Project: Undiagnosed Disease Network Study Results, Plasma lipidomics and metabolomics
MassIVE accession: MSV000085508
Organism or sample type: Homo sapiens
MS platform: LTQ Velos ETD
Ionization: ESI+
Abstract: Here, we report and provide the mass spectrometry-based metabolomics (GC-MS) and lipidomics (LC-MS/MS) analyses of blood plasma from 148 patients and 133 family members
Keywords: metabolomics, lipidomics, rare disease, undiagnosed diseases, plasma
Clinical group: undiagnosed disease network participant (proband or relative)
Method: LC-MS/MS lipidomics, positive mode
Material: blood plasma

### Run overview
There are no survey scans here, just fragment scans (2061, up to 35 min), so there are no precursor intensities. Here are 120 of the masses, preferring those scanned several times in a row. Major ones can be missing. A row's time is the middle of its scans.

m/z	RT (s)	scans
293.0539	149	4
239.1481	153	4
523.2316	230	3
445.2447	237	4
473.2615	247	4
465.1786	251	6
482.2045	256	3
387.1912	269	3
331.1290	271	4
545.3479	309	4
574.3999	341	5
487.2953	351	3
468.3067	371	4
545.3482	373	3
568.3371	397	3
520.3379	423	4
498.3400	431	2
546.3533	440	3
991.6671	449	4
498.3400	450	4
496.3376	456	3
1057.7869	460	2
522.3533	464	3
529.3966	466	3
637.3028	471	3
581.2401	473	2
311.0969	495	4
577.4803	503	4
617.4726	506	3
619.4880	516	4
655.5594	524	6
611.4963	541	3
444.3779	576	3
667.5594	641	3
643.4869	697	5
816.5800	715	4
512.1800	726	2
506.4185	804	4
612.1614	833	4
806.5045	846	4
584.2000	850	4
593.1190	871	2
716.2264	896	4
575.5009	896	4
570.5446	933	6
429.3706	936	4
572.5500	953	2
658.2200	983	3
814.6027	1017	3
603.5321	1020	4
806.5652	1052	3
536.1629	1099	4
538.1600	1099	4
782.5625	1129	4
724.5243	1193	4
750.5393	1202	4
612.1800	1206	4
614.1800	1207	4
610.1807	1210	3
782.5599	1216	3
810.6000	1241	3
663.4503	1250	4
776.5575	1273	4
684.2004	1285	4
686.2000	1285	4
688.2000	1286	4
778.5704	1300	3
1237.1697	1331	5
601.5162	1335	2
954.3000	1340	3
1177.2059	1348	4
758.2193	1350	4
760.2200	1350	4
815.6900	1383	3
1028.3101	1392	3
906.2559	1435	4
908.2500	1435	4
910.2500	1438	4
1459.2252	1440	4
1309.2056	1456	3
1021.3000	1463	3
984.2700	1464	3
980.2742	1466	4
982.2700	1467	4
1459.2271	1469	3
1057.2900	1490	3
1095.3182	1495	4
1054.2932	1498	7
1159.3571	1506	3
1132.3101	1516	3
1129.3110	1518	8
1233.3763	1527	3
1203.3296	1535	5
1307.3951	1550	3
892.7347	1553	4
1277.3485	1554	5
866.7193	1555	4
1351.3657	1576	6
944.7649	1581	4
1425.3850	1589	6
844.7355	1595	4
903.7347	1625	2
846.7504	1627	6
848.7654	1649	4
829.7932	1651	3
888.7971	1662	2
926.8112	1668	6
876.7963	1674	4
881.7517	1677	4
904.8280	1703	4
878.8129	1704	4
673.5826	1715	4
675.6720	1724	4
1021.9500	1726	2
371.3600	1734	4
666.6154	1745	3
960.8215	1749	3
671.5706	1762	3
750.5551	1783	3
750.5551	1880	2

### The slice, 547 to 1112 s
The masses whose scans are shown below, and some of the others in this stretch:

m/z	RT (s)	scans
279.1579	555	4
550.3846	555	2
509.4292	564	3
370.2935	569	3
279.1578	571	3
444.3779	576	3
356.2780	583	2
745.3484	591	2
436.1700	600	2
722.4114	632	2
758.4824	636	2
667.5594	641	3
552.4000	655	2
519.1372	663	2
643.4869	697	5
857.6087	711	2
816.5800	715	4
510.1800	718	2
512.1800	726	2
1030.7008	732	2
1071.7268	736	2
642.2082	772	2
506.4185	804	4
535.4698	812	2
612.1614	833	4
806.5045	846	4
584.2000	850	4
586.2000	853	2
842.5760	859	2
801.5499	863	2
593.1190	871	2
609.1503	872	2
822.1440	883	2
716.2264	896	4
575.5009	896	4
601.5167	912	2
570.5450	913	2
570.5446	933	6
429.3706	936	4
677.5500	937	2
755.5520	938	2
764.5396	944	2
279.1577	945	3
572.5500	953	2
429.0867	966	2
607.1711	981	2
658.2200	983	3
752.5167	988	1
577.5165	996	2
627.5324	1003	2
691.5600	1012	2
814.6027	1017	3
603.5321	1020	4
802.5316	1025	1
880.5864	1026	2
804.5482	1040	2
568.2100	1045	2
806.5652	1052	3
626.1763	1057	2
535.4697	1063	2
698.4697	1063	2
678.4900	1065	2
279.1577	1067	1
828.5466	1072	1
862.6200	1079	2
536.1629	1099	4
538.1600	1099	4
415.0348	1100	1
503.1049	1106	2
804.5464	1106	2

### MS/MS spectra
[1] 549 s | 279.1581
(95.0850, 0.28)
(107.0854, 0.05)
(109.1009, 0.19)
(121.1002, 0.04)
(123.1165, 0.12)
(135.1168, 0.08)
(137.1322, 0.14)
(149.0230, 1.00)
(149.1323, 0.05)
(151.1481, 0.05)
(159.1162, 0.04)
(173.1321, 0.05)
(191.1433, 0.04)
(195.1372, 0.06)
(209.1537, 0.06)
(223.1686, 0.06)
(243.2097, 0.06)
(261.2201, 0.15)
Likely formula C16H22O4 ([M+H]+, ion C16H23O4+). Likely class: Benzene and substituted derivatives. A better scan would help confirm this.
Peak assignments:
  223.1686 = C14H23O2+ (C2O2 lost)
  209.1537 = C13H21O2+ (C3H2O2 lost)
  195.1372 = C12H19O2+ (C4H4O2 lost)
  173.1321 = C13H17+
  151.1481 = C11H19+
  149.1323 = C11H17+
  149.0230 = C8H5O3+
  137.1322 = C10H17+
  135.1168 = C10H15+
  123.1165 = C9H15+
  121.1002 = C9H13+
  109.1009 = C8H13+
  107.0854 = C8H11+
  95.0850 = C7H11+

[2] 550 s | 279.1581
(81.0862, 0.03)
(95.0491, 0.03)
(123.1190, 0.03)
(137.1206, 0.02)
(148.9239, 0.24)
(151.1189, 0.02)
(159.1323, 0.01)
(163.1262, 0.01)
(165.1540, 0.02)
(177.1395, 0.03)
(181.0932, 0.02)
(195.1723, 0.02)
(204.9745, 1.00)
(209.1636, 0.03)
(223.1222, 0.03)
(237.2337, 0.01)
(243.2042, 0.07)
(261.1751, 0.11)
Tentative composition C16H23O4+. A better scan would help confirm this. Some main peaks are unassigned, so the spectrum may be mixed.

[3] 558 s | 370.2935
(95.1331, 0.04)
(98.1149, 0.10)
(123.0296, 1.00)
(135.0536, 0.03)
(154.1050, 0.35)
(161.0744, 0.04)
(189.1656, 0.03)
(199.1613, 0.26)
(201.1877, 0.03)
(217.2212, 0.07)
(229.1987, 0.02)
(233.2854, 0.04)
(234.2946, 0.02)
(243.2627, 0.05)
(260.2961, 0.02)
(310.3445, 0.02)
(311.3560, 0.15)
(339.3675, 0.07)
Tentative composition C21H40NO4+. A better scan would help confirm this. Some main peaks are unassigned, so the spectrum may be mixed.

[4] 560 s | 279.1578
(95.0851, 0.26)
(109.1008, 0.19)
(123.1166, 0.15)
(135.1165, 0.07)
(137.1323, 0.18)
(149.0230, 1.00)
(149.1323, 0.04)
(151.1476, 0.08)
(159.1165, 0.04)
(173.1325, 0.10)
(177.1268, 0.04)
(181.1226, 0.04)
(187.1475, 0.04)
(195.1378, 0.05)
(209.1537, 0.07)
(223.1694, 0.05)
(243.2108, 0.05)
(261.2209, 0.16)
Likely formula C16H22O4 ([M+H]+, ion C16H23O4+).
Peak assignments:
  223.1694 = C14H23O2+ (C2O2 lost)
  209.1537 = C13H21O2+ (C3H2O2 lost)
  195.1378 = C12H19O2+ (C4H4O2 lost)
  187.1475 = C14H19+ (C2H4O4 lost)
  177.1268 = C12H17O+
  173.1325 = C13H17+
  159.1165 = C12H15+
  151.1476 = C11H19+
  149.1323 = C11H17+
  149.0230 = C8H5O3+
  137.1323 = C10H17+
  135.1165 = C10H15+
  123.1166 = C9H15+
  109.1008 = C8H13+
  95.0851 = C7H11+

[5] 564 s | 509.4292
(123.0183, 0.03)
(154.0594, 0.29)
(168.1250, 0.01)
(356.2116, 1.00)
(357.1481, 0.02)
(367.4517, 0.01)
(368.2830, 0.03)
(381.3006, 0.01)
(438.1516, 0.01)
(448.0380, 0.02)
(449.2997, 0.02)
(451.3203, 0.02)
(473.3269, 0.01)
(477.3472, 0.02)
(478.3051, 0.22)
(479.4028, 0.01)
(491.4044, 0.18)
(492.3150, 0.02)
Tentative composition C30H57N2O4+. A better scan would help confirm this.

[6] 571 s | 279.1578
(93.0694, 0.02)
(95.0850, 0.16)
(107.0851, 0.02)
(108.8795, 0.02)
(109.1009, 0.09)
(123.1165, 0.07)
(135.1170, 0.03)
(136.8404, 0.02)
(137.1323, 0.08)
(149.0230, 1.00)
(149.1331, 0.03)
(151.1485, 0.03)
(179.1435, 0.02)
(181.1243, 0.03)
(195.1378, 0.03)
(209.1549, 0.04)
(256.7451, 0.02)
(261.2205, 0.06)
Likely formula C16H22O4 ([M+H]+, ion C16H23O4+).
Peak assignments:
  149.0230 = C8H5O3+
  137.1323 = C10H17+
  123.1165 = C9H15+
  109.1009 = C8H13+
  95.0850 = C7H11+

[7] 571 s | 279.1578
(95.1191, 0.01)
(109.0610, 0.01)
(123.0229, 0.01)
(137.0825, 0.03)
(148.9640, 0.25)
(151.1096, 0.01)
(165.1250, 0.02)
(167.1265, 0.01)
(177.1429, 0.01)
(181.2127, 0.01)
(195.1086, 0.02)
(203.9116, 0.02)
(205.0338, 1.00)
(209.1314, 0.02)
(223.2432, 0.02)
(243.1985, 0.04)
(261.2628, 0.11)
Ion formula C16H23O4+; adduct and structure open. A better scan would help confirm this. Some main peaks are unassigned, so the spectrum may be mixed.

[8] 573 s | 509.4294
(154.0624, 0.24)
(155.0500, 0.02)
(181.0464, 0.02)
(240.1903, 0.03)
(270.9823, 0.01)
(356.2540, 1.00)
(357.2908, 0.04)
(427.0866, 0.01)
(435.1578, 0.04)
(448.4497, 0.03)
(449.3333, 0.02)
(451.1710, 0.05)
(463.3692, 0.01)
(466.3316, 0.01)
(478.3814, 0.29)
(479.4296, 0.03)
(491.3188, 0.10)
Tentative composition C30H57N2O4+. A better scan would help confirm this.

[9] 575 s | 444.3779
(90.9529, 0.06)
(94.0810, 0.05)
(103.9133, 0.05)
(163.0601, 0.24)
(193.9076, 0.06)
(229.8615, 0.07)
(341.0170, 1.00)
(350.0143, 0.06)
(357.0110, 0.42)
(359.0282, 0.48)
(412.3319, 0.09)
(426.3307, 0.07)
Reads as siloxane background ion.

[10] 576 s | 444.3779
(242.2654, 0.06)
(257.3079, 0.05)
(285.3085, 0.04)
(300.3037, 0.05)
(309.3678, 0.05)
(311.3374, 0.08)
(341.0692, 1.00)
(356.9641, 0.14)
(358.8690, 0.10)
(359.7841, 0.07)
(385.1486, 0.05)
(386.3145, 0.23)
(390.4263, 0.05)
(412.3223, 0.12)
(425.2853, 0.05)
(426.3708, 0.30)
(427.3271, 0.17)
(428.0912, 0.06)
Tentative composition C24H50N3O4+. A better scan would help confirm this. Some main peaks are unassigned, so the spectrum may be mixed.

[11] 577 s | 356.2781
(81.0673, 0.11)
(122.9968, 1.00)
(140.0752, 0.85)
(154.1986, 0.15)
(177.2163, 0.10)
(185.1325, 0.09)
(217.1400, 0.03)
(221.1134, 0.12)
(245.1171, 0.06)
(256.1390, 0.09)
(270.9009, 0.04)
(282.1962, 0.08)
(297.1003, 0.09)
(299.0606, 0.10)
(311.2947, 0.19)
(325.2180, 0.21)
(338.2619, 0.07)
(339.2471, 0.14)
Tentative composition C20H38NO4+. Some main peaks are unassigned, so the spectrum may be mixed.

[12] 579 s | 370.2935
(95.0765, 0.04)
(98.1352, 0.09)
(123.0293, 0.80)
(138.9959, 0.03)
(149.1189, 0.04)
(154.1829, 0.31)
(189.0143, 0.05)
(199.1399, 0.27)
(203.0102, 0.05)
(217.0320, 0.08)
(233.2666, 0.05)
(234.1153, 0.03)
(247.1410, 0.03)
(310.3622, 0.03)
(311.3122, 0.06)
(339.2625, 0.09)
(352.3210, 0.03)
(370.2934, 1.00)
Tentative composition C21H40NO4+. A better scan would help confirm this. Some main peaks are unassigned, so the spectrum may be mixed.

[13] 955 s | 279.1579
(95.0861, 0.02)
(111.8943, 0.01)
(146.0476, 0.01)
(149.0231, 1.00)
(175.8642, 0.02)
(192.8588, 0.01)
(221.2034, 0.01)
Likely formula C16H22O4 ([M+H]+, ion C16H23O4+).
Peak assignments:
  149.0231 = C8H5O3+

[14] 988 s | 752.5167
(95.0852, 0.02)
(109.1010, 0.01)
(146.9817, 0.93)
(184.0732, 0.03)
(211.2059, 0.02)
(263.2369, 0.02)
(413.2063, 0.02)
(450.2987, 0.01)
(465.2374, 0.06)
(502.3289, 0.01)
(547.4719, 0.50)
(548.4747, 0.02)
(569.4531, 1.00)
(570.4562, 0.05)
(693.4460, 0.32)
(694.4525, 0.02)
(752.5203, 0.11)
Likely formula C40H76NO8P ([M+Na]+, ion C40H76NNaO8P+).
Peak assignments:
  752.5203 = C40H76NNaO8P+ (precursor)
  693.4460 = C37H67NaO8P+ (C3H9N lost)
  547.4719 = C35H63O4+
  465.2374 = C23H39NaO6P+
  146.9817 = C2H5NaO4P+

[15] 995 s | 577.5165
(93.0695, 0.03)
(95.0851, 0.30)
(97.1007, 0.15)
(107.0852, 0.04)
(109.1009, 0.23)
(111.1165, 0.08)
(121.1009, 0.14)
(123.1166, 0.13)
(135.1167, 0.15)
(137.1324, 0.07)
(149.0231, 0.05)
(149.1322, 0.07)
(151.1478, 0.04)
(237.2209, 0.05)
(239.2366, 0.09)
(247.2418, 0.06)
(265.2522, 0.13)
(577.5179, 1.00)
Ion formula C37H69O4+; adduct and structure open. Likely class: Glycerolipids.
Peak assignments:
  577.5179 = C37H69O4+ (precursor)
  265.2522 = C18H33O+
  247.2418 = C18H31+
  239.2366 = C16H31O+
  237.2209 = C16H29O+
  151.1478 = C11H19+
  149.1322 = C11H17+
  137.1324 = C10H17+
  135.1167 = C10H15+
  123.1166 = C9H15+
  121.1009 = C9H13+
  111.1165 = C8H15+
  109.1009 = C8H13+
  107.0852 = C8H11+
  97.1007 = C7H13+
  95.0851 = C7H11+
  93.0695 = C7H9+

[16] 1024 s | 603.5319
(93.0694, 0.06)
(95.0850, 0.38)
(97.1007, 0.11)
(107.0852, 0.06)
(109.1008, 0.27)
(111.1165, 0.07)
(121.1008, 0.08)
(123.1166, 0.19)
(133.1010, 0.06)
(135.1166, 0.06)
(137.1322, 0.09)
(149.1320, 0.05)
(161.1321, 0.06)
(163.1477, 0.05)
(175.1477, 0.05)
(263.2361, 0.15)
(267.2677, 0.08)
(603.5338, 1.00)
Likely formula C39H72O5 ([M+H-H2O]+, ion C39H71O4+). Likely class: Glycerolipids.
Peak assignments:
  603.5338 = C39H71O4+ (precursor)
  267.2677 = C18H35O+
  263.2361 = C18H31O+
  175.1477 = C13H19+
  163.1477 = C12H19+
  161.1321 = C12H17+
  149.1320 = C11H17+
  137.1322 = C10H17+
  135.1166 = C10H15+
  133.1010 = C10H13+
  123.1166 = C9H15+
  121.1008 = C9H13+
  111.1165 = C8H15+
  109.1008 = C8H13+
  107.0852 = C8H11+
  97.1007 = C7H13+
  95.0850 = C7H11+
  93.0694 = C7H9+

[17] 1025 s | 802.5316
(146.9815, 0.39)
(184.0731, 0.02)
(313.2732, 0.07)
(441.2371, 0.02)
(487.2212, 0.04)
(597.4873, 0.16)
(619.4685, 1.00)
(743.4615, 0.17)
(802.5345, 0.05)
Likely formula C44H78NO8P ([M+Na]+, ion C44H78NNaO8P+).
Peak assignments:
  802.5345 = C44H78NNaO8P+ (precursor)
  743.4615 = C41H69NaO8P+ (C3H9N lost)
  597.4873 = C39H65O4+
  487.2212 = C25H37NaO6P+
  313.2732 = C19H37O3+
  146.9815 = C2H5NaO4P+

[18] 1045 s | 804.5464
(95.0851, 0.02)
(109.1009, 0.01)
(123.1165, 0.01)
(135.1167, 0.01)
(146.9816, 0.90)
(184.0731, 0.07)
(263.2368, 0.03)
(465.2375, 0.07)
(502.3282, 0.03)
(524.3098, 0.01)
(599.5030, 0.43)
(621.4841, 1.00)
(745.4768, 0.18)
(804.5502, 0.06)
Likely formula C44H80NO8P ([M+Na]+, ion C44H80NNaO8P+).
Peak assignments:
  804.5502 = C44H80NNaO8P+ (precursor)
  745.4768 = C41H71NaO8P+ (C3H9N lost)
  599.5030 = C39H67O4+
  146.9816 = C2H5NaO4P+

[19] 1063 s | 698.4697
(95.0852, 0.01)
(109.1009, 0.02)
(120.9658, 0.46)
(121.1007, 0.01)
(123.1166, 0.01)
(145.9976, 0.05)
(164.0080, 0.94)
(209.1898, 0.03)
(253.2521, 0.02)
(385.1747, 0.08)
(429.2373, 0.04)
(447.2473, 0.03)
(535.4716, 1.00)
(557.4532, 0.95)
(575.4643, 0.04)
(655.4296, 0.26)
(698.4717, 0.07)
Likely formula C36H70NO8P ([M+Na]+, ion C36H70NNaO8P+).
Peak assignments:
  698.4717 = C36H70NNaO8P+ (precursor)
  655.4296 = C34H65NaO8P+ (C2H5N lost)
  557.4532 = C34H62NaO4+
  535.4716 = C34H63O4+
  385.1747 = C17H31NaO6P+
  164.0080 = C2H8NNaO4P+
  145.9976 = C2H6NNaO3P+

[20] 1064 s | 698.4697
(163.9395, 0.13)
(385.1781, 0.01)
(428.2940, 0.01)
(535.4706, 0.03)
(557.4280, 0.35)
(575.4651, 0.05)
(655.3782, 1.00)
Ion formula C36H70NNaO8P+; adduct and structure open. A better scan would help confirm this. Some main peaks are unassigned, so the spectrum may be mixed.

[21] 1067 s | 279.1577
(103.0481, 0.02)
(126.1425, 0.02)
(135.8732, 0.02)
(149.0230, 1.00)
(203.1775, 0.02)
Likely formula C16H22O4 ([M+H]+, ion C16H23O4+). Likely class: Benzene and substituted derivatives.
Candidates for C16H22O4 [M+H]+, with the chance of each:
  Dibutyl phthalate, CCCCOC(=O)c1ccccc1C(=O)OCCCC (0.27)
  Octyl hydrogen phthalate, CCCCCCCCOC(=O)c1ccccc1C(=O)O (0.07)
  Diisobutyl phthalate, CC(C)COC(=O)c1ccccc1C(=O)OCC(C)C (0.07)
  not listed (0.59)
Peak assignments:
  149.0230 = C8H5O3+

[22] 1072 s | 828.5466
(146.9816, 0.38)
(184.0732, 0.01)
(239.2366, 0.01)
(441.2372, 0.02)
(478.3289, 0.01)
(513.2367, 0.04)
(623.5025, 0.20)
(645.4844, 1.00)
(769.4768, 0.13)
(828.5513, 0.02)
Likely formula C46H80NO8P ([M+Na]+, ion C46H80NNaO8P+).
Peak assignments:
  828.5513 = C46H80NNaO8P+ (precursor)
  769.4768 = C43H71NaO8P+ (C3H9N lost)
  623.5025 = C41H67O4+
  513.2367 = C27H39NaO6P+
  146.9816 = C2H5NaO4P+

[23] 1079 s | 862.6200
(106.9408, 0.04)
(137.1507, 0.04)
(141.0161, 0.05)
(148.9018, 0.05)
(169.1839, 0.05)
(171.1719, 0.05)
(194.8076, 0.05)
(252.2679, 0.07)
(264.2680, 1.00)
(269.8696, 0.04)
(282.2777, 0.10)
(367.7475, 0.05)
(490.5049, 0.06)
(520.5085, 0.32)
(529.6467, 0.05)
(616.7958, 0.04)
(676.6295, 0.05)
Tentatively the lipid Hex2Cer 34:1;O2 (C46H87NO13, [M+H]+). A better scan would help confirm this.
Peak assignments:
  520.5085 = C34H66NO2+
  282.2777 = C18H36NO+
  264.2680 = C18H34N+
  252.2679 = C17H34N+

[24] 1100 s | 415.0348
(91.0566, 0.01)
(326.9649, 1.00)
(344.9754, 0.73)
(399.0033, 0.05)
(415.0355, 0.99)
Reads as inorganic or metal-containing ion.

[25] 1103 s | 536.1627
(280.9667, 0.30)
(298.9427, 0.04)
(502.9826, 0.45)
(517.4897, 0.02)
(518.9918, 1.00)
Reads as siloxane background ion. A better scan would help confirm this.

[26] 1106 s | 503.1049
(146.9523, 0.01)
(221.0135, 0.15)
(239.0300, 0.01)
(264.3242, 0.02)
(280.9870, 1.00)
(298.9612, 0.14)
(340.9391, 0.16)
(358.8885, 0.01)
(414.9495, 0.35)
Reads as inorganic or metal-containing ion.

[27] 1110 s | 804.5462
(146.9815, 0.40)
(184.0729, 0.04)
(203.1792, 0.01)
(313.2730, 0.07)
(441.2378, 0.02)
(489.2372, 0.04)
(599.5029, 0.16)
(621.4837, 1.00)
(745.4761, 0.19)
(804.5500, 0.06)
Likely formula C44H80NO8P ([M+Na]+, ion C44H80NNaO8P+). Likely class: Glycerophospholipids.
Peak assignments:
  804.5500 = C44H80NNaO8P+ (precursor)
  745.4761 = C41H71NaO8P+ (C3H9N lost)
  599.5029 = C39H67O4+
  489.2372 = C25H39NaO6P+
  313.2730 = C19H37O3+
  146.9815 = C2H5NaO4P+

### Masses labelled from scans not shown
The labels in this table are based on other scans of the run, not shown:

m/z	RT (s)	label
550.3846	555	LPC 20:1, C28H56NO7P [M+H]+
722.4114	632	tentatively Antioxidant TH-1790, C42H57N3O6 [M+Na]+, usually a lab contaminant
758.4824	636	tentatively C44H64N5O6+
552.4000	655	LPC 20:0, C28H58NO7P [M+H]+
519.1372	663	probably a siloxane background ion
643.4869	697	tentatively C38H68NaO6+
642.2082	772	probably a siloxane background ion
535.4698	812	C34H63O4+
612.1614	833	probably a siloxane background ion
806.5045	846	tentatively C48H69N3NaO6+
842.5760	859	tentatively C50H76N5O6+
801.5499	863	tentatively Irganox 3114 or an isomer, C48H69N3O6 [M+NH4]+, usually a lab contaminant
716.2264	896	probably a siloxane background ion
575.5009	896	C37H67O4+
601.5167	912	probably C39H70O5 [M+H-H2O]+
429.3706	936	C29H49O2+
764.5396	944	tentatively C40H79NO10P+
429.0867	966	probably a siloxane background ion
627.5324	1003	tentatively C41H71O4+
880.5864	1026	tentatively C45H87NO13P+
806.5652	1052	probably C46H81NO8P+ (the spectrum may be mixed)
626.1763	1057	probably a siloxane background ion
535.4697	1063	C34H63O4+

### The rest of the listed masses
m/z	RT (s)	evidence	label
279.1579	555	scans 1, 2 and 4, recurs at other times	probably C16H22O4 [M+H]+ (perhaps background, or a peak's tail)
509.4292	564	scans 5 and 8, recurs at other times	tentatively C30H57N2O4+ (perhaps background, or a peak's tail)
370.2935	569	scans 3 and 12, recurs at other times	tentatively C21H40NO4+ (the spectrum may be mixed) (perhaps background, or a peak's tail)
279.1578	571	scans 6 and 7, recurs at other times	probably C16H22O4 [M+H]+ (perhaps background, or a peak's tail)
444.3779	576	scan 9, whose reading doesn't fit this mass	unknown
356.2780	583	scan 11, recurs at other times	tentatively C20H38NO4+ (the spectrum may be mixed) (perhaps background, or a peak's tail)
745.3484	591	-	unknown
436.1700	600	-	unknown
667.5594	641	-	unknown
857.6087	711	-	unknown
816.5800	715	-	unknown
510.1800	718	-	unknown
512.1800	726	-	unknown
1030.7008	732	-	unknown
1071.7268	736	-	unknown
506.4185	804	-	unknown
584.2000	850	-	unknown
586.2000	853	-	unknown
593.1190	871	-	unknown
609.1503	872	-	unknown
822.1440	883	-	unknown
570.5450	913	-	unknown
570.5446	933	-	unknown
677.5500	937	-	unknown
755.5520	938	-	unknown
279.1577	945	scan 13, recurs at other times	probably C16H22O4 [M+H]+ (perhaps background, or a peak's tail)
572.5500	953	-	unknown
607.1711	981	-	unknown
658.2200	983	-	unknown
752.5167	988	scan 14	probably C40H76NO8P [M+Na]+
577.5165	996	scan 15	C37H69O4+
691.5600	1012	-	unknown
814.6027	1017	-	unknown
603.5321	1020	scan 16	probably C39H72O5 [M+H-H2O]+
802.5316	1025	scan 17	probably C44H78NO8P [M+Na]+
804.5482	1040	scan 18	probably C44H80NO8P [M+Na]+
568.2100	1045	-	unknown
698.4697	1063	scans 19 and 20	probably C36H70NO8P [M+Na]+
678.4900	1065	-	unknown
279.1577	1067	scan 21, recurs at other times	probably C16H22O4 [M+H]+ (perhaps background, or a peak's tail)
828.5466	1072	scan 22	probably C46H80NO8P [M+Na]+
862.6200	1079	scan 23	tentatively Hex2Cer 34:1;O2, C46H87NO13 [M+H]+
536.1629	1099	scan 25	probably a siloxane background ion
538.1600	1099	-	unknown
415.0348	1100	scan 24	probably an inorganic or metal-containing ion
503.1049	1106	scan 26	probably an inorganic or metal-containing ion
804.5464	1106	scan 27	probably C44H80NO8P [M+Na]+